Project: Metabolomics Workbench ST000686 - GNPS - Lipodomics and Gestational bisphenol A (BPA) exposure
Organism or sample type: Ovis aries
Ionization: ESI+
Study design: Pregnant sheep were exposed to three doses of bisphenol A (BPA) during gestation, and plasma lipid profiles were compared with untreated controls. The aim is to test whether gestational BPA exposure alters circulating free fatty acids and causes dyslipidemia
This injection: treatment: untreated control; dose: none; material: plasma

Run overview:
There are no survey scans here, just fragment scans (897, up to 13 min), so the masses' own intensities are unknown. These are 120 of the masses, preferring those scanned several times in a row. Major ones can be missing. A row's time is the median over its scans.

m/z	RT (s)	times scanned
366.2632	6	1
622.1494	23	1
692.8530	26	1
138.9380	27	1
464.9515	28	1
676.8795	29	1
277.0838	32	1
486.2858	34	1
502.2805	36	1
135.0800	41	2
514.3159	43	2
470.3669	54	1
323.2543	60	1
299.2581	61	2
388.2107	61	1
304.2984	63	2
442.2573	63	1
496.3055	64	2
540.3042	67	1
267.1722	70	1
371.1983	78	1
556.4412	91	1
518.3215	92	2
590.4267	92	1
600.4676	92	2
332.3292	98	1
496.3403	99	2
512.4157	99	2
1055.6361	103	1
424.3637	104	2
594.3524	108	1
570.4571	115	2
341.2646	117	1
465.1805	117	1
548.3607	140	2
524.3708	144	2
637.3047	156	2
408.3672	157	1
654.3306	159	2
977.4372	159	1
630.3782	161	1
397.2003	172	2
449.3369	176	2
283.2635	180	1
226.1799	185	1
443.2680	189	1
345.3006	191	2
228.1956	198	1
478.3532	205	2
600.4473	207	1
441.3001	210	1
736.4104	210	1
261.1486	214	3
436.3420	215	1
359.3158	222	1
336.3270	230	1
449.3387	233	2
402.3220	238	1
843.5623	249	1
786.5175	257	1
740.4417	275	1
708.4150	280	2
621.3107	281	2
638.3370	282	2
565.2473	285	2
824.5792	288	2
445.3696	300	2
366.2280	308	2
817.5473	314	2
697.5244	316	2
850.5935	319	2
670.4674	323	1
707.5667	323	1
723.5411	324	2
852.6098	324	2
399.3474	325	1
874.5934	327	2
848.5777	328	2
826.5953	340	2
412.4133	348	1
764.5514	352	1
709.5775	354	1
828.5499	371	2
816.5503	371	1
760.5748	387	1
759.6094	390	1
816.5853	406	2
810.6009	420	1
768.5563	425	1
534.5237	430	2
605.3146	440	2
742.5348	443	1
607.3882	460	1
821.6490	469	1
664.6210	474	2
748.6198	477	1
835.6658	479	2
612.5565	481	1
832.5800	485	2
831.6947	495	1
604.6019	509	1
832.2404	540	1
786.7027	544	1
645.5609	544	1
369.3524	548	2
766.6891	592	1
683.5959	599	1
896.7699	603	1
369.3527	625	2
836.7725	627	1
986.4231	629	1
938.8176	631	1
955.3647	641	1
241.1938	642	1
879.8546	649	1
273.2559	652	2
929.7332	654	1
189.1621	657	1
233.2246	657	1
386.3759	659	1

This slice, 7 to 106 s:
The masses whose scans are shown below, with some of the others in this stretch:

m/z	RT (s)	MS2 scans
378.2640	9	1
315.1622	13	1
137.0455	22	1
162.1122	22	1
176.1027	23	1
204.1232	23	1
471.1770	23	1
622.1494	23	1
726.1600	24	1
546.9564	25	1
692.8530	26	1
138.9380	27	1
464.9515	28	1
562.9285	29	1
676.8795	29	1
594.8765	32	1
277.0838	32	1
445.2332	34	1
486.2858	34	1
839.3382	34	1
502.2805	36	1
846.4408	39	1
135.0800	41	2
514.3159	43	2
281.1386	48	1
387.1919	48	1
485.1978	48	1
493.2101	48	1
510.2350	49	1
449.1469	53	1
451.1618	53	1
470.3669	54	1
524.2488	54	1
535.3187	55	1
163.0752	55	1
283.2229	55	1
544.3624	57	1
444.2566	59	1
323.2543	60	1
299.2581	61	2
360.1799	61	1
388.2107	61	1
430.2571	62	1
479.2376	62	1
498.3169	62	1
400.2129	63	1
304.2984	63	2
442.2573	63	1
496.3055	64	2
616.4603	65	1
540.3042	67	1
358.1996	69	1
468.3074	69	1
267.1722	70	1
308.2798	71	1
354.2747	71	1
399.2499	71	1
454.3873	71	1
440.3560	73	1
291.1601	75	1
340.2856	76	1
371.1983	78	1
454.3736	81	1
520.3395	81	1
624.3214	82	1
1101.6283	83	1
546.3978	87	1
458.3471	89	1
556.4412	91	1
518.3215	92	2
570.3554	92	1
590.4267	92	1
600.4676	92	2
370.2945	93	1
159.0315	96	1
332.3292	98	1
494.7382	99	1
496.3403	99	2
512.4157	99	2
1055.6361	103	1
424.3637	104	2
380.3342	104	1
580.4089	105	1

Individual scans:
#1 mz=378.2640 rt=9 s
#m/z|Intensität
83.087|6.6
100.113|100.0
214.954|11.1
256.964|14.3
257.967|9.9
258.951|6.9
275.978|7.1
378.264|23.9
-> Ion C22H36NO4+, likely [M+H]+ of C22H35NO4; structure open. Likely class: Benzene and substituted derivatives.
Assigned peaks: m/z 100.113 C6H14N+ | m/z 378.264 precursor

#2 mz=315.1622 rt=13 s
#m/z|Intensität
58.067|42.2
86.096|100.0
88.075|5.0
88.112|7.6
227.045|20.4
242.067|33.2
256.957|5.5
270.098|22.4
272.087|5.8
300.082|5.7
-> Small ions: 88.112 C5H14N+, 86.096 C5H12N+. Often a marker: 86.096 (leucine or isoleucine immonium); isomers are possible.

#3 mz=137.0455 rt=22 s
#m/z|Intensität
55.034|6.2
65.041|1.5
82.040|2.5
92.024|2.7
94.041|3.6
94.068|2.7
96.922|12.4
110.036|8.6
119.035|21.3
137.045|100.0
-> Ion C5H5N4O+, likely [M+H]+ of C5H4N4O; structure open.
Assigned peaks: m/z 82.040 C3H4N3+ loss of C2HNO | m/z 92.024 C4H2N3+ loss of CH3NO | m/z 94.041 C4H4N3+ loss of HNCO | m/z 110.036 C4H4N3O+ loss of HCN | m/z 119.035 C5H3N4+ loss of H2O | m/z 137.045 precursor
Ranked candidates for C5H4N4O [M+H]+: Allopurinol, Oc1ncnc2n[nH]cc12 (0.25) | Hypoxanthine, Oc1ncnc2nc[nH]c12 (0.16) | 1H-imidazo[1,5-a][1,3,5]triazin-2-one, O=c1ncn2cncc2[nH]1 (0.04) | 2-Hydroxypurine, O=c1ncc2[nH]cnc2[nH]1 (0.03) | not listed (0.52)

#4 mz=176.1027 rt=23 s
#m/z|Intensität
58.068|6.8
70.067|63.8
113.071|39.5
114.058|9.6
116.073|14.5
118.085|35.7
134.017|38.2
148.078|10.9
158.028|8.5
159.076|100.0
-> Level 2: Citrulline | C6H13N3O3 | [M+H]+ | N=C(O)NCCCC(N)C(=O)O.
Assigned peaks: m/z 113.071 C5H9N2O+ loss of CH5NO2 | m/z 118.085 C5H12NO2+ (*CCCC(N)C(=O)O) | m/z 159.076 C6H11N2O3+ loss of NH3

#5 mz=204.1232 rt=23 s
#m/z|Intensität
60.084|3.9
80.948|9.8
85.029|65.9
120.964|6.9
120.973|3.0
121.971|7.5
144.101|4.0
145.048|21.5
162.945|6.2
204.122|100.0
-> The ion is C9H18NO4+.
Assigned peaks: m/z 85.029 C4H5O2+ | m/z 144.101 C7H14NO2+ loss of C2H4O2 | m/z 204.122 precursor

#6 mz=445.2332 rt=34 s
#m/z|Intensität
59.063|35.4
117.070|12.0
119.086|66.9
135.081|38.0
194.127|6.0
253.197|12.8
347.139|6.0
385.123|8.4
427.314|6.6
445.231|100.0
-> The ion is C24H33N2O6+. Another ion of the same compound would help confirm this.
Assigned peaks: m/z 117.070 C9H9+ | m/z 119.086 C9H11+ | m/z 135.081 C9H11O+ | m/z 347.139 C21H19N2O3+ | m/z 445.231 precursor

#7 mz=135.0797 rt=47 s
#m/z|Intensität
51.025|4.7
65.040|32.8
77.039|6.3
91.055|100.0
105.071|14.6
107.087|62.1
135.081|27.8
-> Ion C9H11O+, likely [M+H]+ of C9H10O; structure open.
Assigned peaks: m/z 65.040 C5H5+ loss of C4H6O | m/z 77.039 C6H5+ loss of C3H6O | m/z 91.055 C7H7+ loss of C2H4O | m/z 105.071 C8H9+ loss of CH2O | m/z 135.081 precursor
Ranked candidates for C9H10O [M+H]+: 3,4-Dimethylbenzaldehyde, Cc1ccc(C=O)cc1C (0.10) | 2,4-Dimethylbenzaldehyde, Cc1ccc(C=O)c(C)c1 (0.10) | not listed (0.80)

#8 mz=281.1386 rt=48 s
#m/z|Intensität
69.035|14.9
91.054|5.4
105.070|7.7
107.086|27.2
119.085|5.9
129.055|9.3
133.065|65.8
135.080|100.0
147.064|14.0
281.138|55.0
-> The ion is C15H21O5+.
Assigned peaks: m/z 91.054 C7H7+ | m/z 105.070 C8H9+ | m/z 107.086 C8H11+ | m/z 119.085 C9H11+ | m/z 129.055 C6H9O3+ | m/z 133.065 C9H9O+ | m/z 135.080 C9H11O+ | m/z 147.064 C6H11O4+ | m/z 281.138 precursor

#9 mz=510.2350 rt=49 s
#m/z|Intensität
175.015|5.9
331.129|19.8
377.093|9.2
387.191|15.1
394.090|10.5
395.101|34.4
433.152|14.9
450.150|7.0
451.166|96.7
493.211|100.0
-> Neutral losses: NH3 to 493.211. Candidate ion formulas, none certain: C29H33N3NaO4+ 0.12.

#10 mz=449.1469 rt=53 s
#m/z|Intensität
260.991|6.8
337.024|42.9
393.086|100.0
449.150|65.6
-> Neutral losses: C4H8 to 393.086. Candidate ion formulas, none certain: C21H26N2O7P+ 0.13.

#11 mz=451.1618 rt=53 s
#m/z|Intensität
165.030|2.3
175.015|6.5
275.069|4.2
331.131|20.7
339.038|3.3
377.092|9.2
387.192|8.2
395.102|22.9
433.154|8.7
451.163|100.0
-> Neutral losses: C4H8 to 395.102. Candidate ion formulas, none certain: C21H28N2O7P+ 0.31.

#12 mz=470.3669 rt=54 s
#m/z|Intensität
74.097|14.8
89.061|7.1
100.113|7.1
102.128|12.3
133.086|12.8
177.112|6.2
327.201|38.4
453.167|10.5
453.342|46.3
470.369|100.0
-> The ion is C23H52NO8+.
Assigned peaks: m/z 89.061 C4H9O2+ | m/z 133.086 C6H13O3+ | m/z 177.112 C8H17O4+ | m/z 327.201 C14H31O8+ | m/z 453.342 C23H49O8+ loss of NH3 | m/z 470.369 precursor

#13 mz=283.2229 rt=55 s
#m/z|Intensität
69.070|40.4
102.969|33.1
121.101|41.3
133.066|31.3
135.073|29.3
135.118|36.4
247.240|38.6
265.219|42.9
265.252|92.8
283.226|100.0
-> Small ions: 135.118 C10H15+, 69.070 C5H9+.

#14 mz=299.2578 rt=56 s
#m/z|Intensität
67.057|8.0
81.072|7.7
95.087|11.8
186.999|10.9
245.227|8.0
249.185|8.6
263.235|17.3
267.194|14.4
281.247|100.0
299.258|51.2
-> Ion C18H35O3+, likely [M+H]+ of C18H34O3; structure open. Likely class: Fatty Acyls.
Assigned peaks: m/z 245.227 C18H29+ loss of 3 H2O | m/z 263.235 C18H31O+ loss of 2 H2O | m/z 281.247 C18H33O2+ loss of H2O | m/z 299.258 precursor
Ranked candidates for C18H34O3 [M+H]+: 10-Oxooctadecanoic acid, CCCCCCCCC(=O)CCCCCCCCC(=O)O (0.16) | FA 18:1+1O, CCCCCCCCC1OC1CCCCCCCC(=O)O (0.07) | 9-Oxooctadecanoic acid, CCCCCCCCCC(=O)CCCCCCCC(=O)O (0.04) | 8-oxo-octadecanoic acid, CCCCCCCCCCC(=O)CCCCCCC(=O)O (0.04) | not listed (0.69)

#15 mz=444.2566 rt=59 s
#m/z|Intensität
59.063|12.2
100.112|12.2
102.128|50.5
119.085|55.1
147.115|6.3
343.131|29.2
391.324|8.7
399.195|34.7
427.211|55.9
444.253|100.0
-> Small ions: 119.085 C9H11+, 102.128 C6H16N+, 100.112 C6H14N+.

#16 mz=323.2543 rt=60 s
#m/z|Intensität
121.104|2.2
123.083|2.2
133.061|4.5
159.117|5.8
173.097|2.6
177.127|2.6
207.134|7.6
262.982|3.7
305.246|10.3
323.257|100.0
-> Candidate ion formulas, none certain: C18H36NaO3+ 0.10.

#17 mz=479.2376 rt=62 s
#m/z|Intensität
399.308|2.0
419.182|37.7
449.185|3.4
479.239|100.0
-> The ion is C27H36NaO6+. Likely class: Steroids and steroid derivatives.
Assigned peaks: m/z 419.182 C24H28NaO5+ loss of C3H8O | m/z 479.239 precursor

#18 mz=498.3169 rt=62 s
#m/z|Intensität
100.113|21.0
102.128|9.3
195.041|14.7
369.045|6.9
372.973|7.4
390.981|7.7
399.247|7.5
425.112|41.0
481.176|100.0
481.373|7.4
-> Small ions: 102.128 C6H16N+, 100.113 C6H14N+.

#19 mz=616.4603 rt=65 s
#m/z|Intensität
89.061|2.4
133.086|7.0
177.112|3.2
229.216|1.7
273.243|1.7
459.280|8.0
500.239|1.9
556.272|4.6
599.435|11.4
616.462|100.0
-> Ion C30H66NO11+, likely [M+NH4]+ of C30H62O11; structure open.
Assigned peaks: m/z 133.086 C6H13O3+ | m/z 177.112 C8H17O4+ | m/z 229.216 C14H29O2+ | m/z 273.243 C16H33O3+ | m/z 459.280 C20H43O11+ | m/z 599.435 C30H63O11+ loss of NH3 | m/z 616.462 precursor
Ranked candidates for C30H62O11 [M+NH4]+: CCCCCCCCCCOCCOCCOCCOCCOCCOCCOCCOCCOCCOCCO (0.45) | CCCCCCC(CCC)OCCOCCOCCOCCOCCOCCOCCOCCOCCOCCO (0.05) | not listed (0.50)

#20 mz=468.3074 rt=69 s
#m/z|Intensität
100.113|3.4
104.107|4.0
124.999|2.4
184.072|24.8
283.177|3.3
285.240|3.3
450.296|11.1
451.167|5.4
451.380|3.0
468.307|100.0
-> LPC 14:0, C22H46NO7P, [M+H]+; lysophosphatidylcholine by its class-specific fragments.
Assigned peaks: m/z 100.113 C6H14N+ | m/z 104.107 C5H14NO+ | m/z 124.999 C2H6O4P+ | m/z 184.072 C5H15NO4P+ | m/z 450.296 C22H45NO6P+ loss of H2O | m/z 468.307 precursor

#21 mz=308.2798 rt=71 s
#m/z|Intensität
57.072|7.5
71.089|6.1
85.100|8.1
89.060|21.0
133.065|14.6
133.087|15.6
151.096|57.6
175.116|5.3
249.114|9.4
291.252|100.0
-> Best ion formula, uncertain: C16H38NO4+.
Assigned peaks: m/z 151.096 C6H15O4+ | m/z 291.252 C16H35O4+ loss of NH3
Ranked candidates for C16H34O4 [M+NH4]+: 2-[2-(2-decoxyethoxy)ethoxy]ethanol, CCCCCCCCCCOCCOCCOCCO (0.20) | 2-[2-[2-(3-methylnonoxy)ethoxy]ethoxy]ethanol, CCCCCCC(C)CCOCCOCCOCCO (0.04) | 2-[2-[2-(8-methylnonoxy)ethoxy]ethoxy]ethanol, CC(C)CCCCCCCOCCOCCOCCO (0.04) | 2-[2-[2-(2-methylnonoxy)ethoxy]ethoxy]ethanol, CCCCCCCC(C)COCCOCCOCCO (0.03) | not listed (0.69)

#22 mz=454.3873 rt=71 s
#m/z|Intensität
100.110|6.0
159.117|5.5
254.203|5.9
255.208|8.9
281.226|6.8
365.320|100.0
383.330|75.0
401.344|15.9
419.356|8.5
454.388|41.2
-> Ion C27H52NO4+, likely [M+NH4]+ of C27H48O4; structure open.
Assigned peaks: m/z 159.117 C12H15+ | m/z 365.320 C27H41+ | m/z 383.330 C27H43O+ | m/z 401.344 C27H45O2+ loss of 2 H2O + NH3 | m/z 454.388 precursor
Ranked candidates for C27H48O4 [M+NH4]+: 5beta-cholestane-3alpha,7alpha,12alpha,26-tetrol, CC(CO)CCCC(C)C1CCC2C3C(O)CC4CC(O)CCC4(C)C3CC(O)C12C (0.11) | Cholestane-3,7,12,25-tetrol, CC(CCCC(C)(C)O)C1CCC2C3C(O)CC4CC(O)CCC4(C)C3CC(O)C12C (0.09) | 5beta-Cholestane-3alpha,7alpha,12alpha,23-tetrol, CC(C)CC(O)CC(C)C1CCC2C3C(O)CC4CC(O)CCC4(C)C3CC(O)C12C (0.07) | 5beta-cholestane-3alpha,7alpha,12alpha,24-tetrol, CC(C)C(O)CCC(C)C1CCC2C3C(O)CC4CC(O)CCC4(C)C3CC(O)C12C (0.04) | not listed (0.69)

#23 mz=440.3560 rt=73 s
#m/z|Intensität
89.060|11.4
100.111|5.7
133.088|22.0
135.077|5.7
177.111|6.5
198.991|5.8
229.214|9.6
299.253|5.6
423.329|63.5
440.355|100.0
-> The ion is C22H50NO7+.
Assigned peaks: m/z 89.060 C4H9O2+ | m/z 177.111 C8H17O4+ | m/z 229.214 C14H29O2+ | m/z 423.329 C22H47O7+ loss of NH3 | m/z 440.355 precursor

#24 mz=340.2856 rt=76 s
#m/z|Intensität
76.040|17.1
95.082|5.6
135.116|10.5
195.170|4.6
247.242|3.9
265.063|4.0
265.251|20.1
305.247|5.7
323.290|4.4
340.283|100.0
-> The ion is C20H38NO3+. Likely class: Carboxylic acids and derivatives.
Assigned peaks: m/z 76.040 C2H6NO2+ | m/z 135.116 C10H15+ | m/z 247.242 C18H31+ loss of C2H7NO3 | m/z 265.251 C18H33O+ loss of C2H5NO2 | m/z 305.247 C20H33O2+ loss of H2O + NH3 | m/z 340.283 precursor

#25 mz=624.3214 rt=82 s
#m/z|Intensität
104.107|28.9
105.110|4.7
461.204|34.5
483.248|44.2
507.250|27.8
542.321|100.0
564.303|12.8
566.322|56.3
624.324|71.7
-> Neutral losses: C2H4O2 to 564.303. Small ions: 104.107 C5H14NO+. Often a marker: 104.107 (choline); isomers are possible.

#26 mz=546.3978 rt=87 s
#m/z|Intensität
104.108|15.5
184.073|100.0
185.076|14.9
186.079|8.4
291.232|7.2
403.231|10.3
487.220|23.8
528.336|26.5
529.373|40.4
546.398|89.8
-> Neutral losses: NH3 to 529.373. Small ions: 104.108 C5H14NO+. Often a marker: 104.108 (choline); isomers are possible.

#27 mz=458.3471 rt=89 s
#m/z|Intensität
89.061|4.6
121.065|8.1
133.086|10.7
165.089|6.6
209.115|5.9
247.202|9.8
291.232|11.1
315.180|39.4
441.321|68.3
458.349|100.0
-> Ion C25H48NO6+, likely [M+NH4]+ of C25H44O6; structure open.
Assigned peaks: m/z 121.065 C8H9O+ | m/z 315.180 C16H27O6+ | m/z 441.321 C25H45O6+ loss of NH3 | m/z 458.349 precursor
Ranked candidates for C25H44O6 [M+NH4]+: CCCCCCC(C)(C)c1ccc(OCCOCCOCCOCCOCCO)cc1 (0.50) | CCCCCCCCCc1ccc(OCCOCCOCCOCCOCCO)cc1 (0.06) | CCC(C)CCC(CC)c1ccc(OCCOCCOCCOCCOCCO)cc1 (0.04) | CCCCCC(C)(CC)c1ccc(OCCOCCOCCOCCOCCO)cc1 (0.04) | not listed (0.36)

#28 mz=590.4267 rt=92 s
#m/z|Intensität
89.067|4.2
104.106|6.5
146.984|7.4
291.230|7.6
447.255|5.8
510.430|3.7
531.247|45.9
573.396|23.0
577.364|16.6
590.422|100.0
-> The ion is C31H60NO9+.

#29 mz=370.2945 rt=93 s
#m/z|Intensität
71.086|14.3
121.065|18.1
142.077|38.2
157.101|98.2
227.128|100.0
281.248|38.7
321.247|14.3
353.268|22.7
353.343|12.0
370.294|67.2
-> Ion C21H40NO4+, likely [M+NH4]+ of C21H36O4; structure open.
Assigned peaks: m/z 71.086 C5H11+ | m/z 121.065 C8H9O+ | m/z 157.101 C12H13+ | m/z 227.128 C12H19O4+ | m/z 281.248 C18H33O2+ loss of C3H7NO2 | m/z 353.268 C21H37O4+ loss of NH3 | m/z 370.294 precursor
Ranked candidates for C21H36O4 [M+NH4]+: CCCCCCC(C)(C)c1ccc(OCCOCCOCCO)cc1 (0.38) | not listed (0.62)

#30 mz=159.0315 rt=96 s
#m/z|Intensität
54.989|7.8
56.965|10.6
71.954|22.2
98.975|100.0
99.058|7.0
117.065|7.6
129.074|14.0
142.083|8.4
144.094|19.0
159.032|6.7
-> Likely inorganic or metal-containing ion.

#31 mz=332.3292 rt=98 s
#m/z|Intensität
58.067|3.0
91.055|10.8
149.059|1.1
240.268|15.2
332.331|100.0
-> Benzyl-dimethyl-tetradecylammonium, CCCCCCCCCCCCCC[N+](C)(C)Cc1ccccc1 or a close isomer (C23H42N, [M]+).
Assigned peaks: m/z 91.055 C7H7+ | m/z 240.268 C16H34N+ loss of C7H8 | m/z 332.331 precursor

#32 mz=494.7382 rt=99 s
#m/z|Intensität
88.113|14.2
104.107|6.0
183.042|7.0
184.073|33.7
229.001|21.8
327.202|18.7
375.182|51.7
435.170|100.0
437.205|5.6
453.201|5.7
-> Small ions: 104.107 C5H14NO+, 88.113 C5H14N+.

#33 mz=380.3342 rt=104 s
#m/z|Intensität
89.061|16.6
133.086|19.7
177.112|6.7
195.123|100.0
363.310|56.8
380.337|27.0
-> [M+NH4]+ of C20H42O5; probably 3,6,9,12-Tetraoxatetracosan-1-ol, CCCCCCCCCCCCOCCOCCOCCOCCO or a near isomer. Likely class: Organooxygen compounds.
Assigned peaks: m/z 195.123 C8H19O5+ | m/z 363.310 C20H43O5+ loss of NH3 | m/z 380.337 precursor

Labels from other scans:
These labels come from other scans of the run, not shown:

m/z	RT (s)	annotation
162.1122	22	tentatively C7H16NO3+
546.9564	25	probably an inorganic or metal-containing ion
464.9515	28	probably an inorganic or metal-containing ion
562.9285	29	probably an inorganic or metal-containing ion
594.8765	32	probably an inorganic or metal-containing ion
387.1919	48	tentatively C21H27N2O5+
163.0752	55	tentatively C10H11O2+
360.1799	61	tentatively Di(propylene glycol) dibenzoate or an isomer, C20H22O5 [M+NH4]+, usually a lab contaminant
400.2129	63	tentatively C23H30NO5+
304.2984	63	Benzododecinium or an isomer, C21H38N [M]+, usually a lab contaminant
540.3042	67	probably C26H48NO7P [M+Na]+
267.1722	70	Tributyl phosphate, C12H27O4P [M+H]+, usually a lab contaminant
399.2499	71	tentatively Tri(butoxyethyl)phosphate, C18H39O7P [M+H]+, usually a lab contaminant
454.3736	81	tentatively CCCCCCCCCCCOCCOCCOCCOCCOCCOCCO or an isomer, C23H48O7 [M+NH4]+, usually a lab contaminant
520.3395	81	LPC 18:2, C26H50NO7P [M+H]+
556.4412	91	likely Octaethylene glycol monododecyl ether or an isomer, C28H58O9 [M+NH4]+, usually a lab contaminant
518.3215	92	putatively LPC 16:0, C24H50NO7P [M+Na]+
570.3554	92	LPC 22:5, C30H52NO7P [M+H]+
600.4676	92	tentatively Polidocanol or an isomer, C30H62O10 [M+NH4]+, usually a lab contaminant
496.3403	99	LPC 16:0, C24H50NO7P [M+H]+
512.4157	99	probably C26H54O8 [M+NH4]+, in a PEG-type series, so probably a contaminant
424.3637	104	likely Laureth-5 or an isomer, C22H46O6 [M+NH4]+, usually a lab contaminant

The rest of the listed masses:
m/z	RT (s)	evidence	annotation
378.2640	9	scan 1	probably C22H35NO4 [M+H]+
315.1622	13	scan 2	unassigned
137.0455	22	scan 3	probably C5H4N4O [M+H]+
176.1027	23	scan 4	putatively Citrulline, C6H13N3O3 [M+H]+
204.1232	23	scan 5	C9H18NO4+
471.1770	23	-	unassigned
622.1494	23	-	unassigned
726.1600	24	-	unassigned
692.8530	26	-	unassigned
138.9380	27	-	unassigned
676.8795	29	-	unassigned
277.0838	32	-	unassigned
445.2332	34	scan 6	probably C24H33N2O6+
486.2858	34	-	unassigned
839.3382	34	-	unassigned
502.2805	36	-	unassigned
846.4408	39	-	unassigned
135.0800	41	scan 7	probably C9H10O [M+H]+
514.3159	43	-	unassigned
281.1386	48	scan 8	C15H21O5+
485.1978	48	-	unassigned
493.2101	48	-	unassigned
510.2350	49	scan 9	unassigned
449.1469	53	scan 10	unassigned
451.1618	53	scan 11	unassigned
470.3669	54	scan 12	C23H52NO8+
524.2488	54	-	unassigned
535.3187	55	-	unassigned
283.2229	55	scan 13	unassigned
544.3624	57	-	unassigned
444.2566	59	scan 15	unassigned
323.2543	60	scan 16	unassigned
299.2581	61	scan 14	probably C18H34O3 [M+H]+
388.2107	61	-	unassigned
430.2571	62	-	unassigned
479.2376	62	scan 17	C27H36NaO6+
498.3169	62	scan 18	unassigned
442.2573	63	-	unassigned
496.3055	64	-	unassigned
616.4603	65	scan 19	probably C30H62O11 [M+NH4]+
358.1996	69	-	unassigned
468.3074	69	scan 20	LPC 14:0, C22H46NO7P [M+H]+
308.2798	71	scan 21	tentatively C16H38NO4+
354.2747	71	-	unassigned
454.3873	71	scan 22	probably C27H48O4 [M+NH4]+
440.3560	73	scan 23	C22H50NO7+
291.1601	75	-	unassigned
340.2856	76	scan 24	C20H38NO3+
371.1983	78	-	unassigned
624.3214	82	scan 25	unassigned
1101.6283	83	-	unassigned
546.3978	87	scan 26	unassigned
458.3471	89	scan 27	probably C25H44O6 [M+NH4]+
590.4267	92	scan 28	probably C31H60NO9+
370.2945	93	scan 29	probably C21H36O4 [M+NH4]+
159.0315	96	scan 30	probably an inorganic or metal-containing ion
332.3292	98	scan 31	Benzyl-dimethyl-tetradecylammonium or an isomer, C23H42N [M]+, usually a lab contaminant
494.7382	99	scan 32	unassigned
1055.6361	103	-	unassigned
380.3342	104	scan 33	likely 3,6,9,12-Tetraoxatetracosan-1-ol or an isomer, C20H42O5 [M+NH4]+, usually a lab contaminant
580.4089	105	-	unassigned